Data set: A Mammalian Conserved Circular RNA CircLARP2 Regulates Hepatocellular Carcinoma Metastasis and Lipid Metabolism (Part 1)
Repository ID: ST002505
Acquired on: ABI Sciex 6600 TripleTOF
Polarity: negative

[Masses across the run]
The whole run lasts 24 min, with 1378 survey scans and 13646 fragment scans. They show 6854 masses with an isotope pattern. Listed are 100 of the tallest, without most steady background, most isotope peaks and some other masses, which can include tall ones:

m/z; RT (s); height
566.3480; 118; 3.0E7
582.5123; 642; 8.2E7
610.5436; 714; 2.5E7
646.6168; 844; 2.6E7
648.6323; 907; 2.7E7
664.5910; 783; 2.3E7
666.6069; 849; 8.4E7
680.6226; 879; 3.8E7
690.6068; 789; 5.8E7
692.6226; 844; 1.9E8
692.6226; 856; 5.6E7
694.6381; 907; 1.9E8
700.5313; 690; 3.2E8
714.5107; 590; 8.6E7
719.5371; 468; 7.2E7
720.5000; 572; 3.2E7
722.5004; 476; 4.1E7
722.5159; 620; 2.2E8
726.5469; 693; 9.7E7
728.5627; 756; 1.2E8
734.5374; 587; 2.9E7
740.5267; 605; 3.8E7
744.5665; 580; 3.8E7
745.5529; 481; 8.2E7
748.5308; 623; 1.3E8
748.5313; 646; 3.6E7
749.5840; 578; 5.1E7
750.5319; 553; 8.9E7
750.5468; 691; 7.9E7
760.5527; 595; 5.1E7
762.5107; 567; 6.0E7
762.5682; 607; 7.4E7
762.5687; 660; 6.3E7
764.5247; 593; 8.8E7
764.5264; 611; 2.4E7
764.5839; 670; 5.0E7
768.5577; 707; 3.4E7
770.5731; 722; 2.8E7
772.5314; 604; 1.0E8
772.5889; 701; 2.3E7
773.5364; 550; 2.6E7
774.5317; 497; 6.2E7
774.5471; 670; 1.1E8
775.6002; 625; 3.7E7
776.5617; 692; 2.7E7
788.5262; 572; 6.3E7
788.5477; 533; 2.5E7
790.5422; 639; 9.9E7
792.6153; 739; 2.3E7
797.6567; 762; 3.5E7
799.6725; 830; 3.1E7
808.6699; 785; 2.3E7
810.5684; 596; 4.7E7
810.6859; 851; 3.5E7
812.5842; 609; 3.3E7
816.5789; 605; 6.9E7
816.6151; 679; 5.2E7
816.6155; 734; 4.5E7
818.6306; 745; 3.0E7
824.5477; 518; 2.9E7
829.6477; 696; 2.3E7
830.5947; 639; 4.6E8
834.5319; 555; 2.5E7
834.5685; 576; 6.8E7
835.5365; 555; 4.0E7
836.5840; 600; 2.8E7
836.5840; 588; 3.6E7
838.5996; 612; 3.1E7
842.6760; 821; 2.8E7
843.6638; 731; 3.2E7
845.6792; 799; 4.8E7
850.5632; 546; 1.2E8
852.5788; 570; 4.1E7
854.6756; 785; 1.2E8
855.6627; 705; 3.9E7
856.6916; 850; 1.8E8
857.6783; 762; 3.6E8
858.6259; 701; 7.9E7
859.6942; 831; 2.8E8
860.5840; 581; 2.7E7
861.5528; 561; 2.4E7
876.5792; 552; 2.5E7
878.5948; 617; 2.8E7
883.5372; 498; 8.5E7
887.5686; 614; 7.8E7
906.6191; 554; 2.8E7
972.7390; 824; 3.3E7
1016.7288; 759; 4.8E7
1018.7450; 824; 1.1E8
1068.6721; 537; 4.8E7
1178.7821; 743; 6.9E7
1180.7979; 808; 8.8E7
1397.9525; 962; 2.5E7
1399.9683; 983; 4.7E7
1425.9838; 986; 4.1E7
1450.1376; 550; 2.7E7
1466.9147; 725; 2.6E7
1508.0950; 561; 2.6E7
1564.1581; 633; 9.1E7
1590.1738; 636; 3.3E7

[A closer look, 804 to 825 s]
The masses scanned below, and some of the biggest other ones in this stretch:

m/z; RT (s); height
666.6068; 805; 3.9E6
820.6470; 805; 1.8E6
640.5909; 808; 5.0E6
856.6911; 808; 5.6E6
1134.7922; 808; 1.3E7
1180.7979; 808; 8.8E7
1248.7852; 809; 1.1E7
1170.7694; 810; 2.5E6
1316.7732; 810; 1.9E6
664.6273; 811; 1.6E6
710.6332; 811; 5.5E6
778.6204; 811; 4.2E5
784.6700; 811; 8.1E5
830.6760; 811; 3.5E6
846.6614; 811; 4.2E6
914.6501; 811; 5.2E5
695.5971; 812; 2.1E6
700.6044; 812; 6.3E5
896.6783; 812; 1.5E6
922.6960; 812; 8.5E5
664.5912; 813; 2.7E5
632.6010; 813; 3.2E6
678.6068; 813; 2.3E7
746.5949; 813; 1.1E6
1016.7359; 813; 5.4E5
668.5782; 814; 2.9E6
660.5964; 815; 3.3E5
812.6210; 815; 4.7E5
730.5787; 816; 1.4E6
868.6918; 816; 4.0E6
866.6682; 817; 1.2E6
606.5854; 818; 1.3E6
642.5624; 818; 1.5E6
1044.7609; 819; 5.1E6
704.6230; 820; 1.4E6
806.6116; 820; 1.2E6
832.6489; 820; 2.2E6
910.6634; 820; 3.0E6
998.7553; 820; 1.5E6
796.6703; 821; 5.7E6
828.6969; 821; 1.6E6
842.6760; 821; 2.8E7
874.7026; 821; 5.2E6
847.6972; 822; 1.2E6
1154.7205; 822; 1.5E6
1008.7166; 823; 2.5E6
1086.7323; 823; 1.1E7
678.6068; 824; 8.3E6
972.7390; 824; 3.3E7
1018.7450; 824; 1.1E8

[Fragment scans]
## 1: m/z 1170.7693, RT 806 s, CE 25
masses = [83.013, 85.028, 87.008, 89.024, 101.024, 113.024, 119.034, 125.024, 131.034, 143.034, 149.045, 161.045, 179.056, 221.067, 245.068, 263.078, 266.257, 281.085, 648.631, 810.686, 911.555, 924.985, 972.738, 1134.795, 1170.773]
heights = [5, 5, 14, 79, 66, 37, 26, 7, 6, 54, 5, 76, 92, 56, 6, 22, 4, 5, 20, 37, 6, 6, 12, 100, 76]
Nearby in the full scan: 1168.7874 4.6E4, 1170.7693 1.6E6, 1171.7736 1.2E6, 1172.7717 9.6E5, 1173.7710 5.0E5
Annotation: Likely formula C60H113NO18 ([M+Cl]-, ion C60H113ClNO18-). Confidence 0.90.
Fragment ions:
  83.013: C4H3O2-
  101.024: C4H5O3-
  113.024: C5H5O3-
  125.024: C6H5O3-
  143.034: C6H7O4-
  161.045: C6H9O5-
  179.056: C6H11O6-
  221.067: C8H13O7-
  245.068: C10H13O7-
  263.078: C10H15O8-
  810.686: C48H92NO8-
  911.555: C46H84ClO15-
  972.738: C54H102NO13-
  1134.795: C60H112NO18- (loss of HCl)
  1170.773: C60H113ClNO18- precursor
Possible structures for C60H113NO18 [M+Cl]- (probability):
  CCCCCCCCCCCCCC=CC(O)C(COC1OC(CO)C(OC2OC(CO)C(OC3OC(CO)C(O)C(O)C3O)C(O)C2O)C(O)C1O)NC(=O)CCCCCCCCCCCCCCCCCCCCCCC: 0.13
  CCCCCCCCCCCCCC=CC(O)C(COC1OC(COC2OC(CO)C(OC3OC(CO)C(O)C(O)C3O)C(O)C2O)C(O)C(O)C1O)NC(=O)CCCCCCCCCCCCCCCCCCCCCCC: 0.09
  none of these: 0.78

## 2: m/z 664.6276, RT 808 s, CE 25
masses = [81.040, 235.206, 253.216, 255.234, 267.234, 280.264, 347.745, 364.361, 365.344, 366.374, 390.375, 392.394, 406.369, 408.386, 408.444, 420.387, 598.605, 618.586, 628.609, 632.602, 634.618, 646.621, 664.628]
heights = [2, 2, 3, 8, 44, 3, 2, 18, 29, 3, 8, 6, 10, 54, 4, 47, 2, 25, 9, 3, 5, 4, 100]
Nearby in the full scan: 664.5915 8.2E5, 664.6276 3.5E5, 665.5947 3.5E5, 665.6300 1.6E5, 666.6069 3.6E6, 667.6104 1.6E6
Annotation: A weak lead: Cer 42:1;O3, C42H83NO4, [M-H]-. Confidence 0.58. The spectrum may be mixed.
Fragment ions:
  255.234: C16H31O2-
  267.234: C17H31O2-
  364.361: C24H46NO-
  365.344: C24H45O2-
  390.375: C26H48NO-
  406.369: C26H48NO2-
  408.386: C26H50NO2-
  420.387: C27H50NO2-
  618.586: C40H76NO3- (loss of C2H6O)
  632.602: C41H78NO3- (loss of CH4O)
  664.628: C42H82NO4- precursor

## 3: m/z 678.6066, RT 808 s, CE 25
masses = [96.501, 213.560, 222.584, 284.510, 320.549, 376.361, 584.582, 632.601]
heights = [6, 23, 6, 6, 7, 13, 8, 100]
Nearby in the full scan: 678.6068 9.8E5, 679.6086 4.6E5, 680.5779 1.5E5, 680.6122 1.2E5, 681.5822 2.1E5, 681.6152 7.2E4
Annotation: Ion formula C42H80NO5-; adduct and structure open. Confidence 0.98.
Fragment ions:
  632.601: C41H78NO3- (loss of CH2O2)

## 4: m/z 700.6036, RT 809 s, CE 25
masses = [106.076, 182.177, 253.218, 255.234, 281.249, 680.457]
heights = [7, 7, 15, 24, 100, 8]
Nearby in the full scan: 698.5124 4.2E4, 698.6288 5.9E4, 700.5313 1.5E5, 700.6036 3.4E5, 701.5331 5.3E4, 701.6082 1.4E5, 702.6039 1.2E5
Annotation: Appears at about the same time as scan 2, and together they fit one molecule, C42H83NO4, as [M-H]- there and [M+Cl]- here. A weak lead: Cer 42:1;O3, C42H83NO4, [M+Cl]-. This ion alone may not settle the call. Confidence 0.53.
Fragment ions:
  253.218: C16H29O2-
  255.234: C16H31O2-
  281.249: C18H33O2-

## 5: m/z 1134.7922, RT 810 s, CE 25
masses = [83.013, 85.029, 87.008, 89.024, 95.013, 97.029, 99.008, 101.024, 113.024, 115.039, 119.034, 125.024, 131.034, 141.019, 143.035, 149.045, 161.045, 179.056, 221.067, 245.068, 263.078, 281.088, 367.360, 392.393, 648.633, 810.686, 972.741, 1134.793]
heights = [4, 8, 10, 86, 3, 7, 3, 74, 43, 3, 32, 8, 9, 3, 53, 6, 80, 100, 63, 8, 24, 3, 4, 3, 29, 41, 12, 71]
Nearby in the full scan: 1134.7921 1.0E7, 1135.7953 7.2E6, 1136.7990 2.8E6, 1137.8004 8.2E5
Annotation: Elutes with scan 1, and the two masses fit one molecule, C60H113NO18, as [M+Cl]- there and [M-H]- here. Tentatively CCCCCCCCCCCCCC=CC(O)C(COC1OC(COC2OC(CO)C(OC3OC(CO)C(O)C(O)C3O)C(O)C2O)C(O)C(O)C1O)NC(=O)CCCCCCCCCCCCCCCCCCCCCCC or a related isomer (C60H113NO18, [M-H]-). Confidence 0.52. Likely class: Sphingolipids. This ion alone may not settle the call.
Fragment ions:
  83.013: C4H3O2-
  131.034: C5H7O4-
  143.035: C6H7O4-
  149.045: C5H9O5-
  161.045: C6H9O5-
  179.056: C6H11O6-
  221.067: C8H13O7-
  245.068: C10H13O7-
  263.078: C10H15O8-
  648.633: C42H82NO3-
  810.686: C48H92NO8-
  972.741: C54H102NO13-
  1134.793: C60H112NO18- precursor

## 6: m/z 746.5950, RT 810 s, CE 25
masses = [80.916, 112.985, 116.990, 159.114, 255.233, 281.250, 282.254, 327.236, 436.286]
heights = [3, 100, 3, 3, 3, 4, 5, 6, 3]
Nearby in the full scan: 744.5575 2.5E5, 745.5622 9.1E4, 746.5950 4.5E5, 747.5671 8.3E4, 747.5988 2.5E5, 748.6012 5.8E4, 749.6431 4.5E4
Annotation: Appears at about the same time as scan 3, and together they fit one molecule, C41H79NO3, as [M+HCOO]- there and [M+HCOO+HCOONa]- here. Without that clue: Ion formula C43H79F3NO5-; adduct and structure open. This ion alone may not settle the call.

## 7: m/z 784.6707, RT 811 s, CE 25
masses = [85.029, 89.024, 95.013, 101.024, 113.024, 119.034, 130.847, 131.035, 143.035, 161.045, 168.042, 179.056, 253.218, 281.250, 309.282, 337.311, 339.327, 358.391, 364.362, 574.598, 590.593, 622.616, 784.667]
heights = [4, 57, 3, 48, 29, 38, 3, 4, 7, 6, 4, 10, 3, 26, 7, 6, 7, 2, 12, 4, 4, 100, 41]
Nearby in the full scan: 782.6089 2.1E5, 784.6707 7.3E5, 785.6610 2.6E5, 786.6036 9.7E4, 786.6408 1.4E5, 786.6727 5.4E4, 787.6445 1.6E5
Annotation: Likely formula C46H91NO8 ([M-H]-, ion C46H90NO8-).

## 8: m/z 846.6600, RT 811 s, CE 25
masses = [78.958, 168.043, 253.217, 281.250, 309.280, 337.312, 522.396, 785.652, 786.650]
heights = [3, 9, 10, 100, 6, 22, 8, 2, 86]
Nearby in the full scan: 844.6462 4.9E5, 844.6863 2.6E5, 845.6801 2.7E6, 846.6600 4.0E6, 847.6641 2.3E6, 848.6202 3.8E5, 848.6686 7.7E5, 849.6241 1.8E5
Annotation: A weak lead: PC O-38:1, C46H92NO7P, [M+HCOO]-. Confidence 0.58.
Fragment ions:
  168.043: C4H11NO4P-
  253.217: C16H29O2-
  281.250: C18H33O2-
  309.280: C20H37O2-
  337.312: C22H41O2-

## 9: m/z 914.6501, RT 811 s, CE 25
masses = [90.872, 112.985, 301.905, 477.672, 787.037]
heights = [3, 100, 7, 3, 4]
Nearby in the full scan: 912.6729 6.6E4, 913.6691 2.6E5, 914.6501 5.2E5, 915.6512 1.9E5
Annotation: Best ion formula, uncertain: C48H94NNaO11P-. This ion alone may not settle the call.

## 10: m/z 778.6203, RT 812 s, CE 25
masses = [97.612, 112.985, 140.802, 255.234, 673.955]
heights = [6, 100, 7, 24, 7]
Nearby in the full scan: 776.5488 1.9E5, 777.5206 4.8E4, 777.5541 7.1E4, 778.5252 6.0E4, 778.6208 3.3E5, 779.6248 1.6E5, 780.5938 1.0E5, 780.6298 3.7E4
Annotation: Elutes with scan 2, and together they fit one molecule, C42H83NO4, as [M-H]- there and [M+CF3COO]- here. A weak lead: Cer 42:1;O3, C42H83NO4, [M+CF3COO]-. This ion alone may not settle the call. Confidence 0.54.
Fragment ions:
  112.985: C2F3O2-
  255.234: C16H31O2-

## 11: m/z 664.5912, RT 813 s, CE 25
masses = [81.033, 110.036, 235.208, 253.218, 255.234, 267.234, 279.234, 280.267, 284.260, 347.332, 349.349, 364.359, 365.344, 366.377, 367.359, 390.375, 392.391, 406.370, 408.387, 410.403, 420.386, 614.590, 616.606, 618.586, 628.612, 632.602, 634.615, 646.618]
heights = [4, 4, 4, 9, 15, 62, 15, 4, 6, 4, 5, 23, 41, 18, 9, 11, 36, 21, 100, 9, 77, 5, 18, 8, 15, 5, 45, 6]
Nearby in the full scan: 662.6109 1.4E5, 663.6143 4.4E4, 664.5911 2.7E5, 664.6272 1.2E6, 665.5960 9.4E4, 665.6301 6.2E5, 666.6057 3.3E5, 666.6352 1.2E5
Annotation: Best ion formula, uncertain: C41H78NO5-. Confidence 0.69. The spectrum may be mixed.
Fragment ions:
  253.218: C16H29O2-
  255.234: C16H31O2-
  267.234: C17H31O2-
  279.234: C18H31O2-
  284.260: C17H34NO2-
  347.332: C24H43O-
  349.349: C24H45O-
  364.359: C24H46NO-
  365.344: C24H45O2-
  367.359: C24H47O2-
  390.375: C26H48NO-
  392.391: C26H50NO-
  406.370: C26H48NO2-
  408.387: C26H50NO2-
  420.386: C27H50NO2-
  618.586: C40H76NO3- (loss of CH2O2)

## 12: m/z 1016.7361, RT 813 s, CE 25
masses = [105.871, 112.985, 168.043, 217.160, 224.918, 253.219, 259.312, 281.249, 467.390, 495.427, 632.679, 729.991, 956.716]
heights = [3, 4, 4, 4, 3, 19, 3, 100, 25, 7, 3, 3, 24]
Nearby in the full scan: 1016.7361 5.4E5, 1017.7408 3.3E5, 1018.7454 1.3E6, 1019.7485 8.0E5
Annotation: Likely formula C58H102NO8P ([M+HCOO]-, ion C59H103NO10P-). Confidence 0.95. Likely class: Glycerophospholipids.
Fragment ions:
  253.219: C16H29O2-
  281.249: C18H33O2-
  467.390: C32H51O2-
  956.716: C57H99NO8P- (loss of C2H4O2)

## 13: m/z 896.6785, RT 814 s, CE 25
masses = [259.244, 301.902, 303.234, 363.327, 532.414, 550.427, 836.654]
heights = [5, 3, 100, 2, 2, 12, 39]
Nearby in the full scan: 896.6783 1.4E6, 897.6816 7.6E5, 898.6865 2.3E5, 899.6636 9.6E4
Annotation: Probably PC O-42:4, C50H94NO7P, as [M+HCOO]-. Confidence 0.72.
Fragment ions:
  259.244: C19H31-
  303.234: C20H31O2-
  550.427: C29H61NO6P-
  836.654: C49H91NO7P- (loss of C2H4O2)

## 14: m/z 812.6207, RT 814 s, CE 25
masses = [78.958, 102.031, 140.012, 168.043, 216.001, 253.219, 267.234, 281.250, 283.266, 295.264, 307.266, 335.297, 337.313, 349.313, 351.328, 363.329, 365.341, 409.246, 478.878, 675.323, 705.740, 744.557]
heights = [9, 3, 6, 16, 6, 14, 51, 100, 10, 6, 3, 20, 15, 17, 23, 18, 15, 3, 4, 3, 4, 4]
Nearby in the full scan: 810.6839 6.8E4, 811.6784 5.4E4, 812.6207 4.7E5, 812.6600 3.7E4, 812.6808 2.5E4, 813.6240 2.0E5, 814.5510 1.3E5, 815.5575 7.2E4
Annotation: Lipid: PE 41:2 (C46H88NO8P, [M-H]-). Only the total of carbons and double bonds is known.
Fragment ions:
  78.958: O3P-
  140.012: C2H7NO4P-
  168.043: C4H11NO4P-
  253.219: C16H29O2-
  267.234: C17H31O2-
  281.250: C18H33O2-
  283.266: C18H35O2-
  335.297: C22H39O2-
  349.313: C23H41O2-
  351.328: C23H43O2-
  744.557: C41H79NO8P- (loss of C5H8)

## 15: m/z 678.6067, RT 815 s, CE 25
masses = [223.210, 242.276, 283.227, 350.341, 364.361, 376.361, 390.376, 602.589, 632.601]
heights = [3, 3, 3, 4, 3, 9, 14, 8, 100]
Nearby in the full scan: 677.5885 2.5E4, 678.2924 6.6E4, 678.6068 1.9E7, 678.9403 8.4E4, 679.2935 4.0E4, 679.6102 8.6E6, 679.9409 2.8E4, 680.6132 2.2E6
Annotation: Ion formula C42H80NO5-; adduct and structure open. Confidence 1.00. Likely class: Sphingolipids.
Fragment ions:
  390.376: C26H48NO-
  602.589: C40H76NO2- (loss of C2H4O3)
  632.601: C41H78NO3- (loss of CH2O2)

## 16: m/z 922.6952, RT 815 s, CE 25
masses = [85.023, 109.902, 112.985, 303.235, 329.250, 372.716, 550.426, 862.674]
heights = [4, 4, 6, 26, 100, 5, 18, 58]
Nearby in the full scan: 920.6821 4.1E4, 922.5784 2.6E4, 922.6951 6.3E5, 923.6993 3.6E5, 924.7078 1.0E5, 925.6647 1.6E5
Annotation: A weak lead: PC O-44:5, C52H96NO7P, [M+HCOO]-. Confidence 0.60.
Fragment ions:
  303.235: C20H31O2-
  329.250: C22H33O2-
  550.426: C29H61NO6P-
  862.674: C51H93NO7P- (loss of C2H4O2)

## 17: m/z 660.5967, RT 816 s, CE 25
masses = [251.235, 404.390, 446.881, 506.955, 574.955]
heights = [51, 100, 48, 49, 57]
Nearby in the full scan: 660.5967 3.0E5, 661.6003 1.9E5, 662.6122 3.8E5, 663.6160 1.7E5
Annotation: Best ion formula, uncertain: C42H78NO4-. This ion alone may not settle the call.

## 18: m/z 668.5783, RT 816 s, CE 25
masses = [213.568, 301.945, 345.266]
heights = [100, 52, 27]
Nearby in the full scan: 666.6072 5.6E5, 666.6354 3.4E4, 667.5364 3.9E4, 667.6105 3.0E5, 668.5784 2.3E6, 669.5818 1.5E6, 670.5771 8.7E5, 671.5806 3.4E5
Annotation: Appears at about the same time as scan 3, and together they fit one molecule, C41H79NO3, as [M+HCOO]- there and [M+Cl]- here. So this ion is probably C41H79ClNO3-.

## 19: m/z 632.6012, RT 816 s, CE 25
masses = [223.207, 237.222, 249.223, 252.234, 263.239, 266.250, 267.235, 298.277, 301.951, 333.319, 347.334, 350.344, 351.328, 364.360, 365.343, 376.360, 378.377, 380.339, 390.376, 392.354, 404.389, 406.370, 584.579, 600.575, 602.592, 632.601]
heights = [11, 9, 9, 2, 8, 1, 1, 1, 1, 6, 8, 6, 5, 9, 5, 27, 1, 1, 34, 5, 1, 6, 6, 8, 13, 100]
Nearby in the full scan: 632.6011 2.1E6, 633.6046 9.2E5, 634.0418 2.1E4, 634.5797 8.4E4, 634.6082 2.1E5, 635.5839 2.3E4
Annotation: Appears at about the same time as scan 3, and together they fit one molecule, C41H79NO3, as [M+HCOO]- there and [M-H]- here. [M-H]- of Cer 41:2;O2, C41H79NO3. Confidence 0.99.
Fragment ions:
  223.207: C15H27O-
  237.222: C16H29O-
  249.223: C17H29O-
  252.234: C16H30NO-
  263.239: C18H31O-
  266.250: C17H32NO-
  347.334: C24H43O-
  350.344: C23H44NO-
  351.328: C23H43O2-
  364.360: C24H46NO-
  365.343: C24H45O2-
  376.360: C25H46NO-
  390.376: C26H48NO-
  392.354: C25H46NO2-
  406.370: C26H48NO2-
  584.579: C40H74NO- (loss of CH4O2)
  600.575: C40H74NO2- (loss of CH4O)
  632.601: C41H78NO3- precursor

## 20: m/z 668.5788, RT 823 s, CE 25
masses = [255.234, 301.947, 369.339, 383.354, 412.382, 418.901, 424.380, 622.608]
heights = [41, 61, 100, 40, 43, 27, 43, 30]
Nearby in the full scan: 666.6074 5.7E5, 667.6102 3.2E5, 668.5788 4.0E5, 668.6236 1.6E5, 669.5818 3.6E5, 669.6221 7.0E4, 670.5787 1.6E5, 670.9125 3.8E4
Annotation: Comes out with scan 19, and together they fit one molecule, C41H79NO3, as [M-H]- there and [M+Cl]- here. A weak lead: Cer 41:2;O2, C41H79NO3, [M+Cl]-. This ion alone may not settle the call. Confidence 0.50.
Fragment ions:
  255.234: C16H31O2-
  369.339: C23H45O3-
  383.354: C24H47O3-
  412.382: C25H50NO3-
  424.380: C26H50NO3-

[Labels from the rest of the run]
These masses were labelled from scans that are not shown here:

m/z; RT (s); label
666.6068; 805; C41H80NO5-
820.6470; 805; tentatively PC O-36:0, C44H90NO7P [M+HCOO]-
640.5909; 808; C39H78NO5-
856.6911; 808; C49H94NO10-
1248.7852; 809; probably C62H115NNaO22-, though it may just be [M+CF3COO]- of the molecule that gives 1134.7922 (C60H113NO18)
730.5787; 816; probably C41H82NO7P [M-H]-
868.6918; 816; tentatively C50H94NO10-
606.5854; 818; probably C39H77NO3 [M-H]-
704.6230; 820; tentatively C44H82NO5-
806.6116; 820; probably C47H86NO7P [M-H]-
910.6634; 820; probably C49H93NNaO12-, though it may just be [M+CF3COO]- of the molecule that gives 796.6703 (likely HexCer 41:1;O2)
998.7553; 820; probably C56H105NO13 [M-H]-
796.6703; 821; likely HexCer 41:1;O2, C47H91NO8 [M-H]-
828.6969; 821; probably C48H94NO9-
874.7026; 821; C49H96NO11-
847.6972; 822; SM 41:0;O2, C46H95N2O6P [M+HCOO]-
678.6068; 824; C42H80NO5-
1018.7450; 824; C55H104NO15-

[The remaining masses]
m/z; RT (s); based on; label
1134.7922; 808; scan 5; tentatively CCCCCCCCCCCCCC=CC(O)C(COC1OC(COC2OC(CO)C(OC3OC(CO)C(O)C(O)C3O)C(O)C2O)C(O)C(O)C1O)NC(=O)CCCCCCCCCCCCCCCCCCCCCCC or an isomer, C60H113NO18 [M-H]-
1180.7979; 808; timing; probably [M+HCOO]- of the molecule that gives 1134.7922 (C60H113NO18)
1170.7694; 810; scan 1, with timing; probably [M+Cl]- of the molecule that gives 1134.7922 (C60H113NO18)
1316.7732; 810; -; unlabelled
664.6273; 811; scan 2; tentatively Cer 42:1;O3, C42H83NO4 [M-H]- (the spectrum may be mixed)
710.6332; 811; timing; probably [M+HCOO]- of the molecule that gives 664.6273 (tentatively Cer 42:1;O3)
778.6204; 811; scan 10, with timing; probably [M+CF3COO]- of the molecule that gives 664.6273 (tentatively Cer 42:1;O3)
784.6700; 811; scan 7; probably C46H91NO8 [M-H]-
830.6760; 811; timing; probably [M+HCOO]- of the molecule that gives 784.6700 (C46H91NO8)
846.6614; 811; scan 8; tentatively PC O-38:1, C46H92NO7P [M+HCOO]-
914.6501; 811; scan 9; tentatively C48H94NNaO11P-
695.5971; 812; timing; probably [M+NO3]- of the molecule that gives 632.6010 (Cer 41:2;O2)
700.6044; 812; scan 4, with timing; probably [M+Cl]- of the molecule that gives 664.6273 (tentatively Cer 42:1;O3)
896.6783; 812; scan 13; likely PC O-42:4, C50H94NO7P [M+HCOO]-
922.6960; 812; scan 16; tentatively PC O-44:5, C52H96NO7P [M+HCOO]-
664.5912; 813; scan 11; tentatively C41H78NO5- (the spectrum may be mixed)
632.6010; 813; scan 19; Cer 41:2;O2, C41H79NO3 [M-H]-
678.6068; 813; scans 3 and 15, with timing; probably [M+HCOO]- of the molecule that gives 632.6010 (Cer 41:2;O2)
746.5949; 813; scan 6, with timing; probably [M+CF3COO]- of the molecule that gives 632.6010 (Cer 41:2;O2)
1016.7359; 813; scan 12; probably C58H102NO8P [M+HCOO]-
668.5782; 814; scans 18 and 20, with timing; probably [M+Cl]- of the molecule that gives 632.6010 (Cer 41:2;O2)
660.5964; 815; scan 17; tentatively C42H78NO4-
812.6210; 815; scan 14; PE 41:2, C46H88NO8P [M-H]-
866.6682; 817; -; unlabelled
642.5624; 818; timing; probably [M+Cl]- of the molecule that gives 606.5854 (C39H77NO3)
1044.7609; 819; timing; probably [M+HCOO]- of the molecule that gives 998.7553 (C56H105NO13)
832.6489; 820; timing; probably [M+Cl]- of the molecule that gives 796.6703 (likely HexCer 41:1;O2)
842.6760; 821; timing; probably [M+HCOO]- of the molecule that gives 796.6703 (likely HexCer 41:1;O2)
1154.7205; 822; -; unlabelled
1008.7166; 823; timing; probably [M+Cl]- of the molecule that gives 1018.7450 (C54H103NO13)
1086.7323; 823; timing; probably [M+HCOO+HCOONa]- of the molecule that gives 1018.7450 (C54H103NO13)
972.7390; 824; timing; probably [M-H]- of the molecule that gives 1018.7450 (C54H103NO13)

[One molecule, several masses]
- At 808 s, 3 masses probably come from one molecule, tentatively CCCCCCCCCCCCCC=CC(O)C(COC1OC(COC2OC(CO)C(OC3OC(CO)C(O)C(O)C3O)C(O)C2O)C(O)C(O)C1O)NC(=O)CCCCCCCCCCCCCCCCCCCCCCC or an isomer (C60H113NO18): 1134.7922 [M-H]-, 1180.7979 [M+HCOO]- and 1170.7694 [M+Cl]-.
- At 811 s, 4 masses probably come from one molecule, tentatively Cer 42:1;O3 (C42H83NO4): 664.6273 [M-H]-, 710.6332 [M+HCOO]-, 700.6044 [M+Cl]- and 778.6204 [M+CF3COO]-.
- At 811 s, 2 masses probably come from one molecule, C46H91NO8: 784.6700 [M-H]- and 830.6760 [M+HCOO]-.
- At 813 s, 5 masses probably come from one molecule, Cer 41:2;O2 (C41H79NO3): 632.6010 [M-H]-, 678.6068 [M+HCOO]-, 668.5782 [M+Cl]-, 695.5971 [M+NO3]- and 746.5949 [M+CF3COO]-.
- At 818 s, 2 masses probably come from one molecule, C39H77NO3: 606.5854 [M-H]- and 642.5624 [M+Cl]-.
- At 820 s, 2 masses probably come from one molecule, C56H105NO13: 998.7553 [M-H]- and 1044.7609 [M+HCOO]-.
- At 821 s, 3 masses probably come from one molecule, likely HexCer 41:1;O2 (C47H91NO8): 796.6703 [M-H]-, 842.6760 [M+HCOO]- and 832.6489 [M+Cl]-.
- At 824 s, 4 masses probably come from one molecule, C54H103NO13: 1018.7450 [M+HCOO]-, 972.7390 [M-H]-, 1008.7166 [M+Cl]- and 1086.7323 [M+HCOO+HCOONa]-.